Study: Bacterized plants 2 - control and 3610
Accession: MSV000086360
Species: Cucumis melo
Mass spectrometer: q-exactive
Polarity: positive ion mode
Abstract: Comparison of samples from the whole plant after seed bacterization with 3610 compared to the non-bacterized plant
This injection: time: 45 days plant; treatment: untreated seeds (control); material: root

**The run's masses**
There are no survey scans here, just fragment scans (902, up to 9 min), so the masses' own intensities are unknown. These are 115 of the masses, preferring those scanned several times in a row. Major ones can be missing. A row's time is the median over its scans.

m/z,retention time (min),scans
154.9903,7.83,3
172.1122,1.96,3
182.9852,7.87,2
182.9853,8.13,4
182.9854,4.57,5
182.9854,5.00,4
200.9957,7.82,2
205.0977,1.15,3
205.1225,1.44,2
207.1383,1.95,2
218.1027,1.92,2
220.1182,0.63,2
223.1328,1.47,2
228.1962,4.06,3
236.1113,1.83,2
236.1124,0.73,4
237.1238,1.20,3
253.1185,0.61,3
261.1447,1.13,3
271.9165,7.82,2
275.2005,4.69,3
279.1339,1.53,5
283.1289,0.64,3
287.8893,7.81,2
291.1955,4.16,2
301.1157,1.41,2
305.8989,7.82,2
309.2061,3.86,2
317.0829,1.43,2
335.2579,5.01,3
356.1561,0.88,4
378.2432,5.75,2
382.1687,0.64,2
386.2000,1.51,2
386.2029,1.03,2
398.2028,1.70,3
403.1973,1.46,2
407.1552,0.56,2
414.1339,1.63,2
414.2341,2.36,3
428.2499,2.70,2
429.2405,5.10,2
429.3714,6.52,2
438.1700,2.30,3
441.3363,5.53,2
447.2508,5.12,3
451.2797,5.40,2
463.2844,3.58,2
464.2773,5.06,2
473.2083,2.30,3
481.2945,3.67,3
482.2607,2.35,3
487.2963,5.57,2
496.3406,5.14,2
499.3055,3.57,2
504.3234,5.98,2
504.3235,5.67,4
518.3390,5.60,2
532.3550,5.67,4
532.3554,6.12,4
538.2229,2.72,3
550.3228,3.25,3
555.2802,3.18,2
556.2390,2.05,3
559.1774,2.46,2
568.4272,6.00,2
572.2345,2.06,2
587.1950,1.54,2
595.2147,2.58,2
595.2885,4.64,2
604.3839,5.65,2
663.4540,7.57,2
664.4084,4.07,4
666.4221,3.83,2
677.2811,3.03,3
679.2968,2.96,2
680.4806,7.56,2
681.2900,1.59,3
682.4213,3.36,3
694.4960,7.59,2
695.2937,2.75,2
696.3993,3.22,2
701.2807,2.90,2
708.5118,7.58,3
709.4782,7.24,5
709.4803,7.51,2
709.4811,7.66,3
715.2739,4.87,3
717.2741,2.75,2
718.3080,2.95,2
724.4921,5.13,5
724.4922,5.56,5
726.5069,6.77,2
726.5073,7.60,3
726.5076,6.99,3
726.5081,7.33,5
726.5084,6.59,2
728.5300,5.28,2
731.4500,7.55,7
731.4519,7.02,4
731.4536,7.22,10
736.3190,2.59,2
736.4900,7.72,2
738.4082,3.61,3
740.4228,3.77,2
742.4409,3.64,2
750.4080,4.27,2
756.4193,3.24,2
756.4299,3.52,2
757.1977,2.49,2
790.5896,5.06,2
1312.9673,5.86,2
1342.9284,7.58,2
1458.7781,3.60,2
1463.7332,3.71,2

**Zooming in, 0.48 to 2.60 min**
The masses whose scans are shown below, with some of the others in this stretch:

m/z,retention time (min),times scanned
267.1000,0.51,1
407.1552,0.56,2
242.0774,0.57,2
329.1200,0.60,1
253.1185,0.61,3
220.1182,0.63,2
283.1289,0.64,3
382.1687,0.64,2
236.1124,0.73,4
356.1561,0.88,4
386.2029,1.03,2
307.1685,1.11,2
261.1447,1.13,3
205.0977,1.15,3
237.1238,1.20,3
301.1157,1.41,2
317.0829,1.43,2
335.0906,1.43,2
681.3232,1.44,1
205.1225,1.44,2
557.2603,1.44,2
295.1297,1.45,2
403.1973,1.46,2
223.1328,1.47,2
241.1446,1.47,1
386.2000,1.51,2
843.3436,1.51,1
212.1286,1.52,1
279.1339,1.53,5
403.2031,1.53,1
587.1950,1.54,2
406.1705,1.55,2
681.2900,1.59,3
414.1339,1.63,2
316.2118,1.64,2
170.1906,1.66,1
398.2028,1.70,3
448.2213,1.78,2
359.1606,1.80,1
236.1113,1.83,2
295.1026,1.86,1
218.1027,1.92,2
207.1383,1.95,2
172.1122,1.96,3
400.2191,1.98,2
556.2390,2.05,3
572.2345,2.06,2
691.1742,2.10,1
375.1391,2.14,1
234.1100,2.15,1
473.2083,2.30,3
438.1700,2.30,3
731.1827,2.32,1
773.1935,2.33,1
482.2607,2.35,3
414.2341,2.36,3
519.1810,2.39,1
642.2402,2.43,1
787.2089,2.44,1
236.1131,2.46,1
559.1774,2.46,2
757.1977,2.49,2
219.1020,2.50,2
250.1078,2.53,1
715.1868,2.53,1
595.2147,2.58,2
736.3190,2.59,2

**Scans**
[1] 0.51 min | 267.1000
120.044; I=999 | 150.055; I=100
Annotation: Tentative formulas, best first: C9H19N2O5S+ 0.20.

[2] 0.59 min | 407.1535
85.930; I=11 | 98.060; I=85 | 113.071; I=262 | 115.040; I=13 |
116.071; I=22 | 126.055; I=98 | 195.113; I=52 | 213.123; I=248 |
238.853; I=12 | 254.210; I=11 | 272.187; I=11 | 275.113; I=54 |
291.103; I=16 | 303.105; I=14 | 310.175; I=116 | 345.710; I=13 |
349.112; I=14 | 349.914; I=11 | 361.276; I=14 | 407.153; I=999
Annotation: Ion formula C15H28NaO11+; adduct and structure open. This ion alone may not settle the call.

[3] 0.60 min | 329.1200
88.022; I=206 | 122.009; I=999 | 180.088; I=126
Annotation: Tentative formulas, best first: C11H25N2O5S2+ 0.29.

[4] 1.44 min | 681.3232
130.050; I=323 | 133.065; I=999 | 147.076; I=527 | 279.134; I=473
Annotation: Low-mass fragments fit 147.076 C5H11N2O3+, 130.050 C5H8NO3+. Tentative formulas, best first: C33H49N2O13+ 0.09.

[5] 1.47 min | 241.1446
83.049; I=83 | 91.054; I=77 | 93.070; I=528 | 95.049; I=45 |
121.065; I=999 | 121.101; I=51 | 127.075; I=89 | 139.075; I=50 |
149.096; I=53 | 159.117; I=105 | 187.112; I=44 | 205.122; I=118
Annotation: C13H21O4+; most likely C13H20O4 as [M+H]+. No structure assigned. (p = 0.83).
Peaks:
  m/z 83.049 C5H7O+ loss of C8H14O3
  m/z 91.054 C7H7+ loss of C6H14O4
  m/z 93.070 C7H9+ loss of C6H12O4
  m/z 95.049 C6H7O+ loss of C7H14O3
  m/z 121.065 C8H9O+ loss of C5H12O3
  m/z 121.101 C9H13+ loss of C4H8O4
  m/z 127.075 C7H11O2+ loss of C6H10O2
  m/z 139.075 C8H11O2+ loss of C5H10O2
  m/z 149.096 C10H13O+ loss of C3H8O3
  m/z 159.117 C12H15+
  m/z 187.112 C13H15O+ loss of 3 H2O
  m/z 205.122 C13H17O2+ loss of 2 H2O

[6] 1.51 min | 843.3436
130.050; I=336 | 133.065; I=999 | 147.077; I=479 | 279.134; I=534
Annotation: Low-mass fragments fit 147.077 C5H11N2O3+, 130.050 C5H8NO3+.

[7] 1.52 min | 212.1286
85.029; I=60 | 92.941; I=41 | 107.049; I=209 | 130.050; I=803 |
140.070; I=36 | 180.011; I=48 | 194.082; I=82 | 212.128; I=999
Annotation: Best ion formula, uncertain: C11H18NO3+. This ion alone may not settle the call. (p = 0.85).
Peaks:
  m/z 85.029 C4H5O2+ loss of C7H13NO
  m/z 107.049 C7H7O+ loss of C4H11NO2
  m/z 130.050 C5H8NO3+ loss of C6H10
  m/z 140.070 C7H10NO2+ loss of C4H8O
  m/z 212.128 precursor

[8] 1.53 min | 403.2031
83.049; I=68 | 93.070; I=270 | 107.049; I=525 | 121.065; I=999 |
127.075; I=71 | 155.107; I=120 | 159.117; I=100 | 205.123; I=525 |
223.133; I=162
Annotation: Tentative formulas, best first: C23H32O4P+ 0.54; C25H27N2O3+ 0.14. Top candidate: [M+H]+ of C23H31O4P. Assuming C23H32O4P+: assigned product ions: 159.117 C12H15+, 121.065 C8H9O+, 107.049 C7H7O+, 93.070 C7H9+, 83.049 C5H7O+.

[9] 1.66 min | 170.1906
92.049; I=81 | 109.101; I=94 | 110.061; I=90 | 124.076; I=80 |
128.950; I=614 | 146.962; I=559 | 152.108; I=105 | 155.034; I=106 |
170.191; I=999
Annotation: Best ion formula, uncertain: C11H24N+. This spectrum alone may not be enough to confirm it.

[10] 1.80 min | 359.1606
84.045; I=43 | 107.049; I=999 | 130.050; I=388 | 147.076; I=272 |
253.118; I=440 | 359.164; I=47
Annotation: C19H23N2O5+; most likely C19H22N2O5 as [M+H]+. No structure assigned. (p = 0.76). Likely class: Carboxylic acids and derivatives.
Peaks:
  m/z 84.045 C4H6NO+
  m/z 107.049 C7H7O+
  m/z 130.050 C5H8NO3+
  m/z 147.076 C5H11N2O3+
  m/z 253.118 C12H17N2O4+ loss of C7H6O
  m/z 359.164 precursor

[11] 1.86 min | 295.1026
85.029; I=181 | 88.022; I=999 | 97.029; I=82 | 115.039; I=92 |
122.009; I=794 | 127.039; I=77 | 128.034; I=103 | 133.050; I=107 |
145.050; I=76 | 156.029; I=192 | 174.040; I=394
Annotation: Mass differences fit C6H10O5 to 133.050. Low-mass fragments fit 128.034 C5H6NO3+, 115.039 C5H7O3+, 85.029 C4H5O2+.

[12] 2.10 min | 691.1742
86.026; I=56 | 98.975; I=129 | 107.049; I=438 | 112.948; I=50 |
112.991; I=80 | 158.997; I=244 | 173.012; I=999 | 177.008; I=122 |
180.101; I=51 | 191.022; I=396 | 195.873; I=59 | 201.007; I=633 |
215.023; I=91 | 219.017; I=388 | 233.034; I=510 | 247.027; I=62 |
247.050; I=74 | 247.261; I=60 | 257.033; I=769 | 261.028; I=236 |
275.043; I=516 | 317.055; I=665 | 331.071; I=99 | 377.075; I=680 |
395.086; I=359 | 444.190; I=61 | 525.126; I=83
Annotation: Low-mass fragments fit 107.049 C7H7O+. Tentative formulas, best first: C25H41O18P2+ 0.09.

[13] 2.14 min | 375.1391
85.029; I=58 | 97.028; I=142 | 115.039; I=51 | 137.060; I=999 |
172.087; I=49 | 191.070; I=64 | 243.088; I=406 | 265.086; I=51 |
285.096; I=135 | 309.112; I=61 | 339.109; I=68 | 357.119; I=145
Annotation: Low-mass fragments fit 115.039 C5H7O3+, 85.029 C4H5O2+.

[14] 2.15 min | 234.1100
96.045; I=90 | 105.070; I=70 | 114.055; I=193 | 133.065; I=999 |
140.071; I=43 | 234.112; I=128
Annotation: Low-mass fragments fit 114.055 C5H8NO2+, 105.070 C8H9+. Tentative formulas, best first: C11H17NNaO3+ 0.10.

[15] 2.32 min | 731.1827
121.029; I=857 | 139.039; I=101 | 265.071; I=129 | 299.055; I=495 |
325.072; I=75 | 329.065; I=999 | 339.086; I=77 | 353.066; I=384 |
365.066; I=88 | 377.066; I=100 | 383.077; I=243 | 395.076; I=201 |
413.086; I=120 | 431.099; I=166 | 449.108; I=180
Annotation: C34H35O18+; most likely C34H34O18 as [M+H]+. No structure assigned. (p = 1.00). Likely class: Flavonoids.
Peaks:
  m/z 121.029 C7H5O2+
  m/z 139.039 C7H7O3+
  m/z 265.071 C13H13O6+
  m/z 299.055 C16H11O6+
  m/z 325.072 C18H13O6+
  m/z 329.065 C17H13O7+
  m/z 339.086 C19H15O6+
  m/z 353.066 C19H13O7+
  m/z 365.066 C20H13O7+
  m/z 377.066 C21H13O7+
  m/z 383.077 C20H15O8+
  m/z 395.076 C21H15O8+
  m/z 413.086 C21H17O9+
  m/z 431.099 C21H19O10+
  m/z 449.108 C21H21O11+

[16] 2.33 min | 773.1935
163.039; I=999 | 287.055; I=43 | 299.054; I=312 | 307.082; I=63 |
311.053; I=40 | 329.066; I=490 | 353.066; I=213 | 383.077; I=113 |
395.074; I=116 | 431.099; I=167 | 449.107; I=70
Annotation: C36H37O19+; most likely C36H36O19 as [M+H]+. No structure assigned. (p = 0.99). Likely class: Flavonoids.
Ranked candidates for C36H36O19 [M+H]+:
  O=C(C=Cc1ccc(O)c(O)c1)OCC1OC(OC2C(c3c(O)cc4oc(-c5ccc(O)c(O)c5)cc(=O)c4c3O)OC(CO)C(O)C2O)C(O)C(O)C1O (in silico) (0.14)
  O=C(C=Cc1ccc(O)c(O)c1)OCC1OC(Oc2cc3oc(-c4ccc(O)c(O)c4)cc(=O)c3c(O)c2C2OC(CO)C(O)C(O)C2O)C(O)C(O)C1O (in silico) (0.06)
  other (0.80)
Peaks:
  m/z 163.039 C9H7O3+
  m/z 287.055 C15H11O6+
  m/z 299.054 C16H11O6+
  m/z 307.082 C15H15O7+
  m/z 329.066 C17H13O7+
  m/z 353.066 C19H13O7+
  m/z 383.077 C20H15O8+
  m/z 395.074 C21H15O8+
  m/z 431.099 C21H19O10+
  m/z 449.107 C21H21O11+

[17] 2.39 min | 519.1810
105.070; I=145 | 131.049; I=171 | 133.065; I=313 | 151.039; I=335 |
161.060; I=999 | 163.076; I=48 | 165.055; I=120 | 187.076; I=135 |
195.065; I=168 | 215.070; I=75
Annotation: Low-mass fragments fit 105.070 C8H9+. Tentative formulas, best first: C33H27O6+ 0.50; C19H32N2NaO13+ 0.25.

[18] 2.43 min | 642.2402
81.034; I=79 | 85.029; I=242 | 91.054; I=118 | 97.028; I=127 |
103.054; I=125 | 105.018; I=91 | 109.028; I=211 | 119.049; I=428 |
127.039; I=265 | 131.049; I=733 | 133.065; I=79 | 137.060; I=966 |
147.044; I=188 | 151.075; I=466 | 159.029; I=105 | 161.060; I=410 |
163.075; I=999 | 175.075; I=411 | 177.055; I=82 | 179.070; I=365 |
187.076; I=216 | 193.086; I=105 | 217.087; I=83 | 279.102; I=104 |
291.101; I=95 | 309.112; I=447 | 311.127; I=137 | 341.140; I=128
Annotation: C29H40NO15+; most likely C29H36O15 as [M+NH4]+. No structure assigned. (p = 0.99).
Ranked candidates for C29H36O15 [M+NH4]+:
  COc1cc(C=CCO)ccc1OC(CO)C(O)c1ccc(OC2OC(COC(=O)CC(=O)O)C(O)C(O)C2O)c(OC)c1 (in silico) (0.06)
  COc1cc(C(OC2OC(COC(=O)CC(=O)O)C(O)C(O)C2O)C(CO)Oc2ccc(C=CCO)cc2OC)ccc1O (in silico) (0.04)
  other (0.90)
Peaks:
  m/z 81.034 C5H5O+
  m/z 85.029 C4H5O2+
  m/z 91.054 C7H7+
  m/z 97.028 C5H5O2+
  m/z 103.054 C8H7+
  m/z 105.018 C3H5O4+
  m/z 109.028 C6H5O2+
  m/z 119.049 C8H7O+
  m/z 127.039 C6H7O3+
  m/z 131.049 C9H7O+
  m/z 133.065 C9H9O+
  m/z 137.060 C8H9O2+
  m/z 147.044 C9H7O2+
  m/z 151.075 C9H11O2+
  m/z 159.029 C6H7O5+
  m/z 161.060 C10H9O2+
  m/z 163.075 C10H11O2+
  m/z 175.075 C11H11O2+
  m/z 177.055 C10H9O3+
  m/z 179.070 C10H11O3+
  m/z 187.076 C12H11O2+
  m/z 193.086 C11H13O3+
  m/z 217.087 C13H13O3+
  m/z 279.102 C18H15O3+
  m/z 291.101 C19H15O3+
  m/z 309.112 C19H17O4+
  m/z 311.127 C19H19O4+
  m/z 341.140 C20H21O5+

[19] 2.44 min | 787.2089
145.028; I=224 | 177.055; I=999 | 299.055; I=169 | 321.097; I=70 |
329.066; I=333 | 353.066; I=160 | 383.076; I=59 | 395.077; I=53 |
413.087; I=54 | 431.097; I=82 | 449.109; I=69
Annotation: COc1cc(C=CC(=O)OCC2OC(OC3C(c4c(O)cc5oc(-c6ccc(O)c(O)c6)cc(=O)c5c4O)OC(CO)C(O)C3O)C(O)C(O)C2O)ccc1O or a close isomer (C37H38O19, [M+H]+). (p = 0.99). Likely class: Flavonoids.
Ranked candidates for C37H38O19 [M+H]+:
  COc1cc(C=CC(=O)OCC2OC(OC3C(c4c(O)cc5oc(-c6ccc(O)c(O)c6)cc(=O)c5c4O)OC(CO)C(O)C3O)C(O)C(O)C2O)ccc1O (0.19)
  7-O-(6-feruoylglucosyl)isoorientin, COc1cc(C=CC(=O)OCC2OC(Oc3cc4oc(-c5ccc(O)c(O)c5)cc(=O)c4c(O)c3C3OC(CO)C(O)C(O)C3O)C(O)C(O)C2O)ccc1O (0.08)
  other (0.73)
Peaks:
  m/z 145.028 C9H5O2+
  m/z 177.055 C10H9O3+
  m/z 299.055 C16H11O6+
  m/z 321.097 C16H17O7+
  m/z 329.066 C17H13O7+
  m/z 353.066 C19H13O7+
  m/z 383.076 C20H15O8+
  m/z 395.077 C21H15O8+
  m/z 413.087 C21H17O9+
  m/z 431.097 C21H19O10+
  m/z 449.109 C21H21O11+

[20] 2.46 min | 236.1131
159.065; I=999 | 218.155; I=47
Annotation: [M+NH4]+ of C9H14O6; probably triacetin, CC(=O)OCC(COC(C)=O)OC(C)=O or a near isomer. (p = 0.74).
Ranked candidates for C9H14O6 [M+NH4]+:
  triacetin, CC(=O)OCC(COC(C)=O)OC(C)=O (0.40)
  1,1-diacetyloxypropan-2-yl acetate, CC(=O)OC(C)C(OC(C)=O)OC(C)=O (0.04)
  other (0.56)
Peaks:
  m/z 159.065 C7H11O4+ loss of C2H7NO2

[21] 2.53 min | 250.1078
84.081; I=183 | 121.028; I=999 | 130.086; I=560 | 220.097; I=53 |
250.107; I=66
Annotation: C13H16NO4+; most likely C13H15NO4 as [M+H]+. No structure assigned. (p = 0.98).
Ranked candidates for C13H15NO4 [M+H]+:
  1-(4-hydroxybenzoyl)piperidine-2-carboxylic acid, O=C(O)C1CCCCN1C(=O)c1ccc(O)cc1 (0.12)
  1-(4-hydroxybenzoyl)-2-methylpyrrolidine-2-carboxylic acid, CC1(C(=O)O)CCCN1C(=O)c1ccc(O)cc1 (0.05)
  other (0.83)
Peaks:
  m/z 84.081 C5H10N+ loss of C8H6O4
  m/z 121.028 C7H5O2+ loss of C6H11NO2
  m/z 130.086 C6H12NO2+ loss of C7H4O2
  m/z 220.097 C12H14NO3+ loss of CH2O
  m/z 250.107 precursor

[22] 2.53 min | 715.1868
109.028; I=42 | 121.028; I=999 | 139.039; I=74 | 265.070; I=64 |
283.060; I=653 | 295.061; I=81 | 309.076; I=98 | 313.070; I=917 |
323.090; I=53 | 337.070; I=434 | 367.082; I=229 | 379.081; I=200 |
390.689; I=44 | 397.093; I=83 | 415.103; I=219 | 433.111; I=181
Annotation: C34H35O17+; most likely C34H34O17 as [M+H]+. No structure assigned. (p = 0.99). Likely class: Flavonoids.
Ranked candidates for C34H34O17 [M+H]+:
  O=C(OCC1OC(OC2C(c3c(O)cc4oc(-c5ccc(O)cc5)cc(=O)c4c3O)OC(CO)C(O)C2O)C(O)C(O)C1O)c1ccc(O)cc1 (in silico) (0.15)
  O=C(OCC1OC(Oc2cc3oc(-c4ccc(O)cc4)cc(=O)c3c(O)c2C2OC(CO)C(O)C(O)C2O)C(O)C(O)C1O)c1ccc(O)cc1 (in silico) (0.06)
  other (0.79)
Peaks:
  m/z 109.028 C6H5O2+
  m/z 121.028 C7H5O2+
  m/z 139.039 C7H7O3+
  m/z 265.070 C13H13O6+
  m/z 283.060 C16H11O5+
  m/z 295.061 C17H11O5+
  m/z 309.076 C18H13O5+
  m/z 313.070 C17H13O6+
  m/z 323.090 C19H15O5+
  m/z 337.070 C19H13O6+
  m/z 367.082 C20H15O7+
  m/z 379.081 C21H15O7+
  m/z 397.093 C21H17O8+
  m/z 415.103 C21H19O9+
  m/z 433.111 C21H21O10+

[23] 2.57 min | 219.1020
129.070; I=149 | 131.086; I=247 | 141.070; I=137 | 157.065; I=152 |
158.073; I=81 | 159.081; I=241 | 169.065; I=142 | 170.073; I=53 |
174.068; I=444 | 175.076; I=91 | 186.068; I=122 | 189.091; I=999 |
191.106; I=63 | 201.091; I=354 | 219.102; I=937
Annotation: Ion formula C13H15O3+; adduct and structure open. (p = 1.00).
Ranked candidates for C13H16O4 [M+H-H2O]+:
  COc1cc(C2OCC3COCC32)ccc1O (0.07)
  COc1cc(C23COCC2COC3)ccc1O (0.03)
  other (0.90)
Peaks:
  m/z 129.070 C10H9+ loss of C3H6O3
  m/z 131.086 C10H11+ loss of C3H4O3
  m/z 141.070 C11H9+ loss of C2H6O3
  m/z 157.065 C11H9O+ loss of C2H6O2
  m/z 159.081 C11H11O+ loss of C2H4O2
  m/z 169.065 C12H9O+
  m/z 174.068 C11H10O2+•
  m/z 175.076 C11H11O2+ loss of C2H4O
  m/z 186.068 C12H10O2+•
  m/z 189.091 C12H13O2+ loss of CH2O
  m/z 191.106 C12H15O2+ loss of CO
  m/z 201.091 C13H13O2+ loss of H2O
  m/z 219.102 precursor

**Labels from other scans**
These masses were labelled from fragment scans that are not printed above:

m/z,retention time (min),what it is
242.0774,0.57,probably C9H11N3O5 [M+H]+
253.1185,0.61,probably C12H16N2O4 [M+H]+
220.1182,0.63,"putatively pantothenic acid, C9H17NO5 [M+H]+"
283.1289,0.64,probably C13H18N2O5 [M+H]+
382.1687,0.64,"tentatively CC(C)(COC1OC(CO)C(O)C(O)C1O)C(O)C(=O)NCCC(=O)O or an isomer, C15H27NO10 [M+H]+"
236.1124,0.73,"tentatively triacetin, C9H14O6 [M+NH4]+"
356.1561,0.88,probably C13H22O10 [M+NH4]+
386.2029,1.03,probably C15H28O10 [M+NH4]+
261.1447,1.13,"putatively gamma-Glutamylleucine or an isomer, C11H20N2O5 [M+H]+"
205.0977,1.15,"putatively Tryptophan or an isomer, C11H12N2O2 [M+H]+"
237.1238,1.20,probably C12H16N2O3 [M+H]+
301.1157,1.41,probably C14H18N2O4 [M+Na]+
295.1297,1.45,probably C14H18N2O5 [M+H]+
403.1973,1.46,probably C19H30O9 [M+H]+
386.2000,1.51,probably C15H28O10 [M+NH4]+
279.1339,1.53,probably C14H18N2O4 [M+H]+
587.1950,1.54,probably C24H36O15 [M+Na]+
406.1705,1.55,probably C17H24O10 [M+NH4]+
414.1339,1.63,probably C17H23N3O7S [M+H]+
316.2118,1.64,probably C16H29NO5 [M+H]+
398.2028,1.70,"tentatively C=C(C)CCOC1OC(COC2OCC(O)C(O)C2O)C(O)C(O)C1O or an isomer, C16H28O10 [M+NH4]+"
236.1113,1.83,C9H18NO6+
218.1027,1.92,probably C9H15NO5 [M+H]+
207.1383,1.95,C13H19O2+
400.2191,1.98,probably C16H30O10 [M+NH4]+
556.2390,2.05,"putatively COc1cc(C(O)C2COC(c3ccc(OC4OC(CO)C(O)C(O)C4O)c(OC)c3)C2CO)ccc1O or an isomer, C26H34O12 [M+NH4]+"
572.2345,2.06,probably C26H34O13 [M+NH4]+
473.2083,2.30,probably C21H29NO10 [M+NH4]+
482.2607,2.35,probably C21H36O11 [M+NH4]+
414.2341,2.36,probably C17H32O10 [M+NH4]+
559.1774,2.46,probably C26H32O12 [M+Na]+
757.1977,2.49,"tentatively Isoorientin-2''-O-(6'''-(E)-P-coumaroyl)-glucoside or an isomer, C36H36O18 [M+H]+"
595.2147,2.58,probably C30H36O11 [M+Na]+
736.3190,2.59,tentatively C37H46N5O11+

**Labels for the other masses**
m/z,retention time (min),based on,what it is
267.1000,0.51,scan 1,unknown
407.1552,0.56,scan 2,probably C15H28NaO11+
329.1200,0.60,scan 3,unknown
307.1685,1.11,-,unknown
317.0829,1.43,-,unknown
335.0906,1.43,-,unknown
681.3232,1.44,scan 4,unknown
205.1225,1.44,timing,probably [M+H-2H2O]+ of the molecule that gives 241.1446 (C13H20O4)
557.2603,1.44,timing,probably [2M+H]+ of the molecule that gives 279.1339 (C14H18N2O4)
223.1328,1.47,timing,probably [M+H-H2O]+ of the molecule that gives 241.1446 (C13H20O4)
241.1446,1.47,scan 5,probably C13H20O4 [M+H]+
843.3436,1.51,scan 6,unknown
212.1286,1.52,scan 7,tentatively C11H18NO3+
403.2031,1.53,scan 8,unknown
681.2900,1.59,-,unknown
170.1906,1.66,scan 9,tentatively C11H24N+
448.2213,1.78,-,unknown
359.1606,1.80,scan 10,probably C19H22N2O5 [M+H]+
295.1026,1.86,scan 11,unknown
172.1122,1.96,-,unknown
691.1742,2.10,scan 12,unknown
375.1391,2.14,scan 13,unknown
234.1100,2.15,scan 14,unknown
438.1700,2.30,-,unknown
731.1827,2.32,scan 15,probably C34H34O18 [M+H]+
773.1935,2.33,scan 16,probably C36H36O19 [M+H]+
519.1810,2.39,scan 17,unknown
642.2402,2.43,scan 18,probably C29H36O15 [M+NH4]+
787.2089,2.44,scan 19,"COc1cc(C=CC(=O)OCC2OC(OC3C(c4c(O)cc5oc(-c6ccc(O)c(O)c6)cc(=O)c5c4O)OC(CO)C(O)C3O)C(O)C(O)C2O)ccc1O or an isomer, C37H38O19 [M+H]+"
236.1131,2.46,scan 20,"likely triacetin or an isomer, C9H14O6 [M+NH4]+"
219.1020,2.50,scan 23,C13H15O3+
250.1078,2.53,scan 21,probably C13H15NO4 [M+H]+
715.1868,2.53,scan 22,probably C34H34O17 [M+H]+

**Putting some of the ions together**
- At 1.47 min, 3 masses probably come from one molecule, C13H20O4: 241.1446 [M+H]+, 223.1328 [M+H-H2O]+ and 205.1225 [M+H-2H2O]+.
- At 1.53 min, 2 masses probably come from one molecule, C14H18N2O4: 279.1339 [M+H]+ and 557.2603 [2M+H]+.